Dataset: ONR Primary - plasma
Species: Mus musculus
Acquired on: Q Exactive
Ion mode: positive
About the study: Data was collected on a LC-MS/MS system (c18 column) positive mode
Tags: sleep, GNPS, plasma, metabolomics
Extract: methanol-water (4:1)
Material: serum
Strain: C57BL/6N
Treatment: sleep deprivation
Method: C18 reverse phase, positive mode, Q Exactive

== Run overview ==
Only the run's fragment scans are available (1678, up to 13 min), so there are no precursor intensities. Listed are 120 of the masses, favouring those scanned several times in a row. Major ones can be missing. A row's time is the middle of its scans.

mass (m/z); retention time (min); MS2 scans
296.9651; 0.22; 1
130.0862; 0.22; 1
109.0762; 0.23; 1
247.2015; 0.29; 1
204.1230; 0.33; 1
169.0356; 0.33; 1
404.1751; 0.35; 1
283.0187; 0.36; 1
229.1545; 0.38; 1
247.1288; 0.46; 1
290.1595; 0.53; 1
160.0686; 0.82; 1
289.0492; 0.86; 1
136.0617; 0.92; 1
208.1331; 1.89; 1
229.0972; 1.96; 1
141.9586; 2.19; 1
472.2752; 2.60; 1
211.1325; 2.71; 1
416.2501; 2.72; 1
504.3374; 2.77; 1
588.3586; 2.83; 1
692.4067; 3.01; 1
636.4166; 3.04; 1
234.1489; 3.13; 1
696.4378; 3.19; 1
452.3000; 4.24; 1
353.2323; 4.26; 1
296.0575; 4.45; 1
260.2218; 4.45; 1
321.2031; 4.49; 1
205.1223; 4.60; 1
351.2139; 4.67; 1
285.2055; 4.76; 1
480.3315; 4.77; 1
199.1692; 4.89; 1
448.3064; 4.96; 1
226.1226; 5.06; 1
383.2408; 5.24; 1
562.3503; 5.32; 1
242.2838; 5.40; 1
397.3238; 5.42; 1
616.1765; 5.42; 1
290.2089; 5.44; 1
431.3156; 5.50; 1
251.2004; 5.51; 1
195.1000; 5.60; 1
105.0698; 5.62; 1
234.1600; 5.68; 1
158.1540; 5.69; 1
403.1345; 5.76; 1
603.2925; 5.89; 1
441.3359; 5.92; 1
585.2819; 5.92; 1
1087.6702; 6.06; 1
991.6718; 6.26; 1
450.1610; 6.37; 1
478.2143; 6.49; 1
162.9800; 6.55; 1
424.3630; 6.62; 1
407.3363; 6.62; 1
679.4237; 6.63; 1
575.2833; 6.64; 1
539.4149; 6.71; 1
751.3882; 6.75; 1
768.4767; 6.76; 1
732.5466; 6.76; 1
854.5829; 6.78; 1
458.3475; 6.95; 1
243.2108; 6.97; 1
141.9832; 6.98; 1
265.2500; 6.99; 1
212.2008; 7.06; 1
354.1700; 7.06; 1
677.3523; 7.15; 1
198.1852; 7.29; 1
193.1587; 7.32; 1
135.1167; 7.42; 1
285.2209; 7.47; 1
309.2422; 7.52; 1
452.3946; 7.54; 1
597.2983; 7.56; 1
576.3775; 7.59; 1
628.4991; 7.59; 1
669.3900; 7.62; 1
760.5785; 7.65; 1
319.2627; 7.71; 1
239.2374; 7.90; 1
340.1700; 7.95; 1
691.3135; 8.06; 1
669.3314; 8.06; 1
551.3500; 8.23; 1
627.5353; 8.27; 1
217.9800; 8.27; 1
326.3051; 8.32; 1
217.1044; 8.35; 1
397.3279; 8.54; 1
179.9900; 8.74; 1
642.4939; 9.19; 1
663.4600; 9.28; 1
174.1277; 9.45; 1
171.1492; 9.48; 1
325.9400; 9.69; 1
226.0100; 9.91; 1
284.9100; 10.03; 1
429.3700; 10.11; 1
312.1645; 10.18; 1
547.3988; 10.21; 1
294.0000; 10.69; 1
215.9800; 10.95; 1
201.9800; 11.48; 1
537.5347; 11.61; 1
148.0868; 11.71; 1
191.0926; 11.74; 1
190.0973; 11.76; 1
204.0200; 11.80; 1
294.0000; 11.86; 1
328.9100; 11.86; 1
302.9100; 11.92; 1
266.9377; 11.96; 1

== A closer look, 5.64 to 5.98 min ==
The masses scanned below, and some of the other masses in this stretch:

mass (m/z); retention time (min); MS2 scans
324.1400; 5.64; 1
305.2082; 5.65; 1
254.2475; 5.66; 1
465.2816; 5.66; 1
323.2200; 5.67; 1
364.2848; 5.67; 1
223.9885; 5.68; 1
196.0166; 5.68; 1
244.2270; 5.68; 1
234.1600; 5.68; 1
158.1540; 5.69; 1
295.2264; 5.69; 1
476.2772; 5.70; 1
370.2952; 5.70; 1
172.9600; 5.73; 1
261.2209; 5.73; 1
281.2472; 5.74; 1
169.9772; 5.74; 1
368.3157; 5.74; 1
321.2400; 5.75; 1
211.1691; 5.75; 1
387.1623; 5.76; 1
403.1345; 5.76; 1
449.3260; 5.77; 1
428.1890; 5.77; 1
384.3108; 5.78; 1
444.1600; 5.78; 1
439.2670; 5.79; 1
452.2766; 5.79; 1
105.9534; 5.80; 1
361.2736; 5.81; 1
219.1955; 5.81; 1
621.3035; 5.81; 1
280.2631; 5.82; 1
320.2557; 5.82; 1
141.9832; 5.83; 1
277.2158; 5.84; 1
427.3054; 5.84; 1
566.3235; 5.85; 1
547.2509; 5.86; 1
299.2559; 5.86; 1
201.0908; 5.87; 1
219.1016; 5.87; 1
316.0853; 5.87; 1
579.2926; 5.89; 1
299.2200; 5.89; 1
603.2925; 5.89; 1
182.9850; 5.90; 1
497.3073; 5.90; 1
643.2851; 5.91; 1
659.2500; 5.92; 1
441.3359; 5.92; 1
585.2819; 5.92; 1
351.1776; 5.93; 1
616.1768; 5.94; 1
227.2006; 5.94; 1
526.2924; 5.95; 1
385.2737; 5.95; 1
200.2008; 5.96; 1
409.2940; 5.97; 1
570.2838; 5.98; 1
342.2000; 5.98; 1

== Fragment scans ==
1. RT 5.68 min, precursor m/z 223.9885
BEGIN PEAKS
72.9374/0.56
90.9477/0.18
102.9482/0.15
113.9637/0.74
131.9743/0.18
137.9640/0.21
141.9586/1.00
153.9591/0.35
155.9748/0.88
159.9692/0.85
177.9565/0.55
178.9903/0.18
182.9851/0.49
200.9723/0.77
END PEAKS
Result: Likely inorganic or metal-containing ion.

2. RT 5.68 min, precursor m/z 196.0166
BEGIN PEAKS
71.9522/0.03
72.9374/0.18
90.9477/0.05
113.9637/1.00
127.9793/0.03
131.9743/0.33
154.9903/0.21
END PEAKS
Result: Likely inorganic or metal-containing ion.

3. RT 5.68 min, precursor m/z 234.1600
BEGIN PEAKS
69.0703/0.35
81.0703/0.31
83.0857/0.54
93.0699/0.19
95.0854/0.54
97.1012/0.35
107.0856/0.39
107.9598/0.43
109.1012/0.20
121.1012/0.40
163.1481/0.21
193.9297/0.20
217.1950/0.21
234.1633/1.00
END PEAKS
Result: Small ions: 163.1481 C12H19+, 121.1012 C9H13+, 109.1012 C8H13+, 107.0856 C8H11+, 97.1012 C7H13+, 95.0854 C7H11+, 93.0699 C7H9+, 83.0857 C6H11+, 81.0703 C6H9+, 69.0703 C5H9+.

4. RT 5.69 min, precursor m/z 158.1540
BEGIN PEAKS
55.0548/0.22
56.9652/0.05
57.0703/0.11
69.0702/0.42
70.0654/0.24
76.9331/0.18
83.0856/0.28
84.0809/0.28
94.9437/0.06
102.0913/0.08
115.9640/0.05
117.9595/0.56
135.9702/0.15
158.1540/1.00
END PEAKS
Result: C9H20NO+; most likely C9H19NO as [M+H]+. No structure assigned.
Peak formulas, by exact mass:
  m/z 55.0548 C4H7+
  m/z 57.0703 C4H9+
  m/z 69.0702 C5H9+ loss of C4H11NO
  m/z 70.0654 C4H8N+ loss of C5H12O
  m/z 83.0856 C6H11+ loss of C3H9NO
  m/z 84.0809 C5H10N+ loss of C4H10O
  m/z 102.0913 C5H12NO+ loss of C4H8
  m/z 158.1540 C9H20NO+ (precursor)

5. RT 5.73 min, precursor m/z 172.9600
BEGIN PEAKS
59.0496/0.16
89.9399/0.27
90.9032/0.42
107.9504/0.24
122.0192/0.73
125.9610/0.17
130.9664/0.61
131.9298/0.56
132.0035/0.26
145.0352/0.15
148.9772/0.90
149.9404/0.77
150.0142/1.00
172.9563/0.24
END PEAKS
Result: Likely inorganic or metal-containing ion.

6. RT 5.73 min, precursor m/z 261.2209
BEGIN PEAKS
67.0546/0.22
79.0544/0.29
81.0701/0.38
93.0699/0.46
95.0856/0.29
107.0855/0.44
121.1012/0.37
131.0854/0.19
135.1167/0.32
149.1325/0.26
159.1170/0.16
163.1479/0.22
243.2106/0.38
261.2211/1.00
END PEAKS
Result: Tentatively the lipid FA 18:3 (C18H30O2, [M+H-H2O]+).
Peak formulas, by exact mass:
  m/z 67.0546 C5H7+
  m/z 79.0544 C6H7+
  m/z 81.0701 C6H9+
  m/z 93.0699 C7H9+
  m/z 95.0856 C7H11+
  m/z 107.0855 C8H11+
  m/z 121.1012 C9H13+
  m/z 131.0854 C10H11+
  m/z 135.1167 C10H15+
  m/z 149.1325 C11H17+
  m/z 159.1170 C12H15+
  m/z 163.1479 C12H19+ loss of C6H10O
  m/z 243.2106 C18H27+ loss of H2O
  m/z 261.2211 C18H29O+ (precursor)

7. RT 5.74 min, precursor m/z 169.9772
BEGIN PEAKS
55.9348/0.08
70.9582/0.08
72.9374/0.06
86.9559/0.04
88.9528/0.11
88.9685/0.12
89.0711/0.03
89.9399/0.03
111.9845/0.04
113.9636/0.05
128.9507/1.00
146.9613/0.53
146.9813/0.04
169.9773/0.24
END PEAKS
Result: Likely inorganic or metal-containing ion.

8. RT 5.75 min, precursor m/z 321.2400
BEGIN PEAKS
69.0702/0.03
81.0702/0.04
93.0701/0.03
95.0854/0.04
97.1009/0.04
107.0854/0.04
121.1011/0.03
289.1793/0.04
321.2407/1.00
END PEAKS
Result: Best ion formula, uncertain: C18H34NaO3+. This scan alone may not settle the call.
Peak formulas, by exact mass:
  m/z 69.0702 C5H9+
  m/z 81.0702 C6H9+
  m/z 93.0701 C7H9+
  m/z 95.0854 C7H11+
  m/z 97.1009 C7H13+
  m/z 107.0854 C8H11+
  m/z 121.1011 C9H13+
  m/z 321.2407 C18H34NaO3+ (precursor)
Possible structures for C18H34O3 [M+Na]+ (probability):
  FA 18:1+1O, CCCCCCCCC1OC1CCCCCCCC(=O)O (0.38)
  12-Oxooctadecanoic acid, CCCCCCC(=O)CCCCCCCCCCC(=O)O (0.05)
  10-Oxooctadecanoic acid, CCCCCCCCC(=O)CCCCCCCCC(=O)O (0.03)
  not listed (0.54)

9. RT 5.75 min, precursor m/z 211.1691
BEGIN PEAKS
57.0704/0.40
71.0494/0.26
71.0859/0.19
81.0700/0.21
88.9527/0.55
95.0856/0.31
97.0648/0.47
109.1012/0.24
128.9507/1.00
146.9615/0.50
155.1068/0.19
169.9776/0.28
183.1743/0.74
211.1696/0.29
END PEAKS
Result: Best ion formula, uncertain: C13H23O2+.
Peak formulas, by exact mass:
  m/z 57.0704 C4H9+
  m/z 71.0494 C4H7O+
  m/z 71.0859 C5H11+
  m/z 81.0700 C6H9+
  m/z 95.0856 C7H11+
  m/z 97.0648 C6H9O+
  m/z 109.1012 C8H13+
  m/z 155.1068 C9H15O2+ loss of C4H8
  m/z 183.1743 C12H23O+ loss of CO
  m/z 211.1696 C13H23O2+ (precursor)

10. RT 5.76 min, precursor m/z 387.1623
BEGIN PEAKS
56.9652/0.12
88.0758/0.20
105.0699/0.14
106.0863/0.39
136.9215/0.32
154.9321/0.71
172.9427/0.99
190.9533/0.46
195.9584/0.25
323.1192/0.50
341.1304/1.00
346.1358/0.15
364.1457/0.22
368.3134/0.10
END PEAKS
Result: Small ions: 106.0863 C4H12NO2+, 105.0699 C8H9+, 88.0758 C4H10NO+.

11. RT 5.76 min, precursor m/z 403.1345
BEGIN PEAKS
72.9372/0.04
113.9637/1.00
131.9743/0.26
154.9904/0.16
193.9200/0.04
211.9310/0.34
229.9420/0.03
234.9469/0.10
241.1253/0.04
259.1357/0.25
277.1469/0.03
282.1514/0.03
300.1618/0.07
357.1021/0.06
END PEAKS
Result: Probably not a sample metabolite as such: iron adduct ion, FeC16H31N2O4S+.

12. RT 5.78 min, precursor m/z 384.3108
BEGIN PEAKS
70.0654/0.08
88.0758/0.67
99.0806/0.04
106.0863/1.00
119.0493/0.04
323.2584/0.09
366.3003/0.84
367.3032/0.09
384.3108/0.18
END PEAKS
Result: Composition C22H42NO4+; not identified further.
Peak formulas, by exact mass:
  m/z 70.0654 C4H8N+
  m/z 88.0758 C4H10NO+
  m/z 106.0863 C4H12NO2+
  m/z 119.0493 C8H7O+
  m/z 323.2584 C20H35O3+ loss of C2H7NO
  m/z 366.3003 C22H40NO3+ loss of H2O
  m/z 384.3108 C22H42NO4+ (precursor)

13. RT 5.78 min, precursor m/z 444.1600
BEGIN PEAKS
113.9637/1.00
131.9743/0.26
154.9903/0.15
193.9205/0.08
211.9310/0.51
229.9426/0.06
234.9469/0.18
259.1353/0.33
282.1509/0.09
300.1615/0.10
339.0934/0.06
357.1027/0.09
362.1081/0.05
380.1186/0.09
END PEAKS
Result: Probably not a sample metabolite as such: iron adduct ion, FeC18H34N3O4S+.

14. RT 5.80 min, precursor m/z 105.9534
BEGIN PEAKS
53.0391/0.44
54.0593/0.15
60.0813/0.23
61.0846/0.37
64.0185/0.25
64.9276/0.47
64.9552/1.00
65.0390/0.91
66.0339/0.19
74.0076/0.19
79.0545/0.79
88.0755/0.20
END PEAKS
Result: No annotation.

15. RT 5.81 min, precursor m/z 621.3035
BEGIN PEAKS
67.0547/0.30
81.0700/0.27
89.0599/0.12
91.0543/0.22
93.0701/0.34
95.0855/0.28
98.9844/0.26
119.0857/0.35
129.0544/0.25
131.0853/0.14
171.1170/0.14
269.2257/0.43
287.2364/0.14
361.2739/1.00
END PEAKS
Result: Tentatively the lipid LPI 20:4 (C29H49O12P, [M+H]+).
Peak formulas, by exact mass:
  m/z 67.0547 C5H7+
  m/z 81.0700 C6H9+
  m/z 89.0599 C4H9O2+
  m/z 91.0543 C7H7+
  m/z 93.0701 C7H9+
  m/z 95.0855 C7H11+
  m/z 98.9844 H4O4P+
  m/z 119.0857 C9H11+
  m/z 129.0544 C6H9O3+
  m/z 131.0853 C10H11+
  m/z 171.1170 C13H15+
  m/z 269.2257 C20H29+
  m/z 287.2364 C20H31O+
  m/z 361.2739 C23H37O3+

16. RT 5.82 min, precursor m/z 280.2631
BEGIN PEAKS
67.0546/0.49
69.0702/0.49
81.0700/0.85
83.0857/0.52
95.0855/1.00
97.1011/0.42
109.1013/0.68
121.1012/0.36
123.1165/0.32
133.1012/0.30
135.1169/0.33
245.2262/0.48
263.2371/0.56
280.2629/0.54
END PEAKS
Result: Composition C18H34NO+; not identified further.
Peak formulas, by exact mass:
  m/z 67.0546 C5H7+
  m/z 69.0702 C5H9+
  m/z 81.0700 C6H9+
  m/z 83.0857 C6H11+
  m/z 95.0855 C7H11+
  m/z 97.1011 C7H13+
  m/z 109.1013 C8H13+
  m/z 121.1012 C9H13+
  m/z 123.1165 C9H15+
  m/z 133.1012 C10H13+
  m/z 135.1169 C10H15+
  m/z 245.2262 C18H29+ loss of H2O + NH3
  m/z 263.2371 C18H31O+ loss of NH3
  m/z 280.2629 C18H34NO+ (precursor)

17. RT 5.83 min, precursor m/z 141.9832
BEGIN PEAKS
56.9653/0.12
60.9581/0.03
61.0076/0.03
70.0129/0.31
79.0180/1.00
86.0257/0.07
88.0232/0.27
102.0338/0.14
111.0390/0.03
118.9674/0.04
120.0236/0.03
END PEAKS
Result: Small ions: 79.0180 C5H3O+.

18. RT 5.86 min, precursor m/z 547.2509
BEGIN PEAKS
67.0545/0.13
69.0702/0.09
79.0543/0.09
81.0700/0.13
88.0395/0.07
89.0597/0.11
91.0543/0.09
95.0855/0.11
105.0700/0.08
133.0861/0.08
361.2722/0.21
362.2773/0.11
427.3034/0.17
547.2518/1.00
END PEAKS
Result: Best ion formula, uncertain: C27H40NaO10+.
Peak formulas, by exact mass:
  m/z 67.0545 C5H7+
  m/z 69.0702 C5H9+
  m/z 79.0543 C6H7+
  m/z 81.0700 C6H9+
  m/z 89.0597 C4H9O2+
  m/z 91.0543 C7H7+
  m/z 95.0855 C7H11+
  m/z 105.0700 C8H9+
  m/z 133.0861 C6H13O3+
  m/z 547.2518 C27H40NaO10+ (precursor)

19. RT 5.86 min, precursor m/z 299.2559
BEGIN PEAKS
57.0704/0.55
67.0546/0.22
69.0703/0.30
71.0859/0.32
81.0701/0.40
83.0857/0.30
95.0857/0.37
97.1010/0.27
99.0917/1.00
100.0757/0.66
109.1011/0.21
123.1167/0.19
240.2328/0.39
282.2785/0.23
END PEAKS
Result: Small ions: 99.0917 C5H11N2+, 97.1010 C7H13+, 95.0857 C7H11+, 83.0857 C6H11+, 81.0701 C6H9+, 71.0859 C5H11+, 69.0703 C5H9+, 67.0546 C5H7+, 57.0704 C4H9+.

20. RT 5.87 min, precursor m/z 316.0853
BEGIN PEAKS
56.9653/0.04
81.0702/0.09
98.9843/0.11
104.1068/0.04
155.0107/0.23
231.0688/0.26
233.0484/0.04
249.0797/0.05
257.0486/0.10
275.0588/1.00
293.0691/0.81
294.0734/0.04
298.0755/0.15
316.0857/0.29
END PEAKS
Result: Precursor loses H2O to 298.0755. Small ions: 81.0702 C6H9+.

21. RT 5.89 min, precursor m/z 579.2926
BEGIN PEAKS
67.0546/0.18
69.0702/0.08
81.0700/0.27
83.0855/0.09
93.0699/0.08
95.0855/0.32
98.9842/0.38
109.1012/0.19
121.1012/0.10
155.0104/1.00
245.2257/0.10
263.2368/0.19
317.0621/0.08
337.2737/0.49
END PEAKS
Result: Best ion formula, uncertain: C27H48O11P+. Class: Glycerophospholipids.
Peak formulas, by exact mass:
  m/z 67.0546 C5H7+
  m/z 69.0702 C5H9+
  m/z 81.0700 C6H9+
  m/z 83.0855 C6H11+
  m/z 93.0699 C7H9+
  m/z 95.0855 C7H11+
  m/z 98.9842 H4O4P+
  m/z 109.1012 C8H13+
  m/z 121.1012 C9H13+
  m/z 155.0104 C3H8O5P+
  m/z 245.2257 C18H29+
  m/z 263.2368 C18H31O+
  m/z 317.0621 C9H18O10P+
  m/z 337.2737 C21H37O3+

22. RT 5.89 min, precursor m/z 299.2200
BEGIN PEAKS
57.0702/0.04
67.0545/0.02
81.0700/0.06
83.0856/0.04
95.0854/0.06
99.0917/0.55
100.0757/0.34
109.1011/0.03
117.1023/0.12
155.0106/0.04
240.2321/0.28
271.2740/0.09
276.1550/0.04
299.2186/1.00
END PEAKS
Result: Best ion formula, uncertain: C15H32NaO4+. This ion alone may not settle the call. Some main peaks are unassigned, so the spectrum may be mixed.

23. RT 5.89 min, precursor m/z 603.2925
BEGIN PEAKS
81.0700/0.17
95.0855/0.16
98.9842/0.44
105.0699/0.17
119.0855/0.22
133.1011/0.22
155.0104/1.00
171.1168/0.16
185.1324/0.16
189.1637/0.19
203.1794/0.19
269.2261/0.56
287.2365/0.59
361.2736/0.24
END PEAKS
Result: Elutes with scan 15, and the two masses fit one molecule, C29H49O12P, as [M+H]+ there and [M+H-H2O]+ here. So this ion is probably C29H48O11P+.
Peak formulas, by exact mass:
  m/z 81.0700 C6H9+
  m/z 95.0855 C7H11+
  m/z 98.9842 H4O4P+
  m/z 105.0699 C8H9+
  m/z 119.0855 C9H11+
  m/z 133.1011 C10H13+
  m/z 155.0104 C3H8O5P+
  m/z 171.1168 C13H15+
  m/z 185.1324 C14H17+
  m/z 189.1637 C14H21+
  m/z 203.1794 C15H23+
  m/z 269.2261 C20H29+
  m/z 287.2365 C20H31O+
  m/z 361.2736 C23H37O3+

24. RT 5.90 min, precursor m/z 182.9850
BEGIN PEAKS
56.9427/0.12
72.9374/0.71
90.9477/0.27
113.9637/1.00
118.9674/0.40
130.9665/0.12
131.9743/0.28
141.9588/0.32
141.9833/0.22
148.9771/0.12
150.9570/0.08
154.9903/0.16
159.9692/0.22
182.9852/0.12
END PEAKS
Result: Likely inorganic or metal-containing ion.

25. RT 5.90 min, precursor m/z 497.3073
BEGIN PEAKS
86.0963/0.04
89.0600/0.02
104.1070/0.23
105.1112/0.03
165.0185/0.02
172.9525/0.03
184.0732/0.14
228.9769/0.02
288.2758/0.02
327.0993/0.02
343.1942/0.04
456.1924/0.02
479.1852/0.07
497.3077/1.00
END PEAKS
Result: Small ions: 104.1070 C5H14NO+, 89.0600 C4H9O2+, 86.0963 C5H12N+. Commonly read as 104.1070 (choline), though other structures fit.

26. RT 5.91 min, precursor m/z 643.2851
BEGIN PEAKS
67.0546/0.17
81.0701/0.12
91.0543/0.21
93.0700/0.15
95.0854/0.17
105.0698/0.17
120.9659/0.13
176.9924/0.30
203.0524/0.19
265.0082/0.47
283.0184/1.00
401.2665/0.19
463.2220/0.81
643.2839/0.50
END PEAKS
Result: Tentatively the lipid LPI 20:4 (C29H49O12P, [M+Na]+).
Peak formulas, by exact mass:
  m/z 67.0546 C5H7+
  m/z 81.0701 C6H9+
  m/z 91.0543 C7H7+
  m/z 93.0700 C7H9+
  m/z 95.0854 C7H11+
  m/z 105.0698 C8H9+
  m/z 176.9924 C3H7NaO5P+
  m/z 203.0524 C6H12NaO6+
  m/z 265.0082 C6H11NaO8P+
  m/z 283.0184 C6H13NaO9P+
  m/z 463.2220 C23H37NaO6P+
  m/z 643.2839 C29H49NaO12P+ (precursor)

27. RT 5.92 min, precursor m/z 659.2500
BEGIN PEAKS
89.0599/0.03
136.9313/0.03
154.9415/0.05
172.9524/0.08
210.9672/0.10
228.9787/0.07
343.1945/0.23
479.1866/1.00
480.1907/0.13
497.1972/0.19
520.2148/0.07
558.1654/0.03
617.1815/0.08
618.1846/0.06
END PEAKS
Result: Precursor loses C6H10O5 to 497.1972, C6H12O6 to 479.1866.

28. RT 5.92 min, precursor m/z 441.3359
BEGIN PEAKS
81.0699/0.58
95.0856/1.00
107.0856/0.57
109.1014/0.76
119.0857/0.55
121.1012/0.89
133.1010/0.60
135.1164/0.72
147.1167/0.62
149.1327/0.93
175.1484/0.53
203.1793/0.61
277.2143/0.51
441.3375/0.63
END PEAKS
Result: Composition C29H45O3+; not identified further.
Peak formulas, by exact mass:
  m/z 81.0699 C6H9+
  m/z 95.0856 C7H11+
  m/z 107.0856 C8H11+
  m/z 109.1014 C8H13+
  m/z 119.0857 C9H11+
  m/z 121.1012 C9H13+
  m/z 133.1010 C10H13+
  m/z 135.1164 C10H15+
  m/z 147.1167 C11H15+
  m/z 149.1327 C11H17+
  m/z 175.1484 C13H19+
  m/z 203.1793 C15H23+
  m/z 441.3375 C29H45O3+ (precursor)

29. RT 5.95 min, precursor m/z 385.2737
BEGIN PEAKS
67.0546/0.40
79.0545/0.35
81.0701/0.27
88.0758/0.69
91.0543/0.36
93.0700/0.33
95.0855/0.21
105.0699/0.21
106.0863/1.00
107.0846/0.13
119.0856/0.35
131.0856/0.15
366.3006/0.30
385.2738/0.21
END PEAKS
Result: Small ions: 131.0856 C10H11+, 119.0856 C9H11+, 106.0863 C4H12NO2+, 105.0699 C8H9+, 95.0855 C7H11+, 93.0700 C7H9+, 91.0543 C7H7+, 88.0758 C4H10NO+, 81.0701 C6H9+, 79.0545 C6H7+, 67.0546 C5H7+. Commonly read as 91.0543 (benzyl or tropylium), though other structures fit.

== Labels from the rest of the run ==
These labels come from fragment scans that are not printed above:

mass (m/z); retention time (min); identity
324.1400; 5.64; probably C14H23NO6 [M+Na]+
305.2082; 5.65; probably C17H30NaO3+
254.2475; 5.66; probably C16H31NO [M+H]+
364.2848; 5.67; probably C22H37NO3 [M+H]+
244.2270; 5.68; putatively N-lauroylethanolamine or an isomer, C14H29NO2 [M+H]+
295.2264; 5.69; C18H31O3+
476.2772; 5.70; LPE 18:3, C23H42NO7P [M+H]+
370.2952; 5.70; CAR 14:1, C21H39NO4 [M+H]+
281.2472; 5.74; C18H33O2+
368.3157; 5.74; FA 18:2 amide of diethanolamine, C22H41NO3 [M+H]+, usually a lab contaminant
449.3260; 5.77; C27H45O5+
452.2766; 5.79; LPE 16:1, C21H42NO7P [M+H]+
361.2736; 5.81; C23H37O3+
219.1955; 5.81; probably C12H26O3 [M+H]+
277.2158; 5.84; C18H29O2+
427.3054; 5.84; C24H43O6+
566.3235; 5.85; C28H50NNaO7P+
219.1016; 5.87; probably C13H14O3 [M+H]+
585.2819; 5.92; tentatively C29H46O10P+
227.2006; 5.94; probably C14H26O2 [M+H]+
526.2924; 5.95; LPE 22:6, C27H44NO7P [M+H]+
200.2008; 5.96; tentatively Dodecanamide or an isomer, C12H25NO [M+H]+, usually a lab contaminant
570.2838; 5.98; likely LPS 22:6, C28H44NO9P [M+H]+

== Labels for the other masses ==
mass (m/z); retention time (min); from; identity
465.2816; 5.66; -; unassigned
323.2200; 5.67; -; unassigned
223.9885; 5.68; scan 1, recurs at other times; probably an inorganic or metal-containing ion (perhaps background, or a peak's tail)
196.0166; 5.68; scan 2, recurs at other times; probably an inorganic or metal-containing ion (perhaps background, or a peak's tail)
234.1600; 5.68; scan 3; unassigned
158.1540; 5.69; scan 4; probably C9H19NO [M+H]+
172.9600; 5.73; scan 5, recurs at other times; probably an inorganic or metal-containing ion (perhaps background, or a peak's tail)
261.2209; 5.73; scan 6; tentatively FA 18:3, C18H30O2 [M+H-H2O]+
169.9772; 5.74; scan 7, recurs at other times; probably an inorganic or metal-containing ion (perhaps background, or a peak's tail)
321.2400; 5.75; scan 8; tentatively C18H34NaO3+
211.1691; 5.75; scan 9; tentatively C13H23O2+
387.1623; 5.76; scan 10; unassigned
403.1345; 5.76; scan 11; probably an iron adduct ion
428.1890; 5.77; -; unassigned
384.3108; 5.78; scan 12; C22H42NO4+
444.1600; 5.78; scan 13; probably an iron adduct ion
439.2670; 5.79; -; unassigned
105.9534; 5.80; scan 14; unassigned
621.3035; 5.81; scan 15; tentatively LPI 20:4, C29H49O12P [M+H]+
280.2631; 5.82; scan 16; C18H34NO+
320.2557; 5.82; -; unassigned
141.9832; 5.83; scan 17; unassigned
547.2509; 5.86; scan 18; tentatively C27H40NaO10+
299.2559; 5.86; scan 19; unassigned
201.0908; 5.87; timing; probably [M+H-H2O]+ of the molecule that gives 219.1016 (C13H14O3)
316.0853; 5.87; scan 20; unassigned
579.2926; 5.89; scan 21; tentatively C27H48O11P+
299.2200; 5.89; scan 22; tentatively C15H32NaO4+ (the spectrum may be mixed)
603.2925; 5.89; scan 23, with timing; probably [M+H-H2O]+ of the molecule that gives 621.3035 (tentatively LPI 20:4)
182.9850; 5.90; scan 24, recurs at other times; probably an inorganic or metal-containing ion (perhaps background, or a peak's tail)
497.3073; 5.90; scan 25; unassigned
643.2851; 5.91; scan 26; tentatively LPI 20:4, C29H49O12P [M+Na]+
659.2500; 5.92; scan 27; unassigned
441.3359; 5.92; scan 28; C29H45O3+
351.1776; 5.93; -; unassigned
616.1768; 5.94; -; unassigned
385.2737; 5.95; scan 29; unassigned
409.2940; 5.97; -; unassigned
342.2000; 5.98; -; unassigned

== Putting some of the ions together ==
- At 5.81 min, 2 masses probably come from one molecule, tentatively LPI 20:4 (C29H49O12P): 621.3035 [M+H]+ and 603.2925 [M+H-H2O]+.
- At 5.87 min, 2 masses probably come from one molecule, C13H14O3: 219.1016 [M+H]+ and 201.0908 [M+H-H2O]+.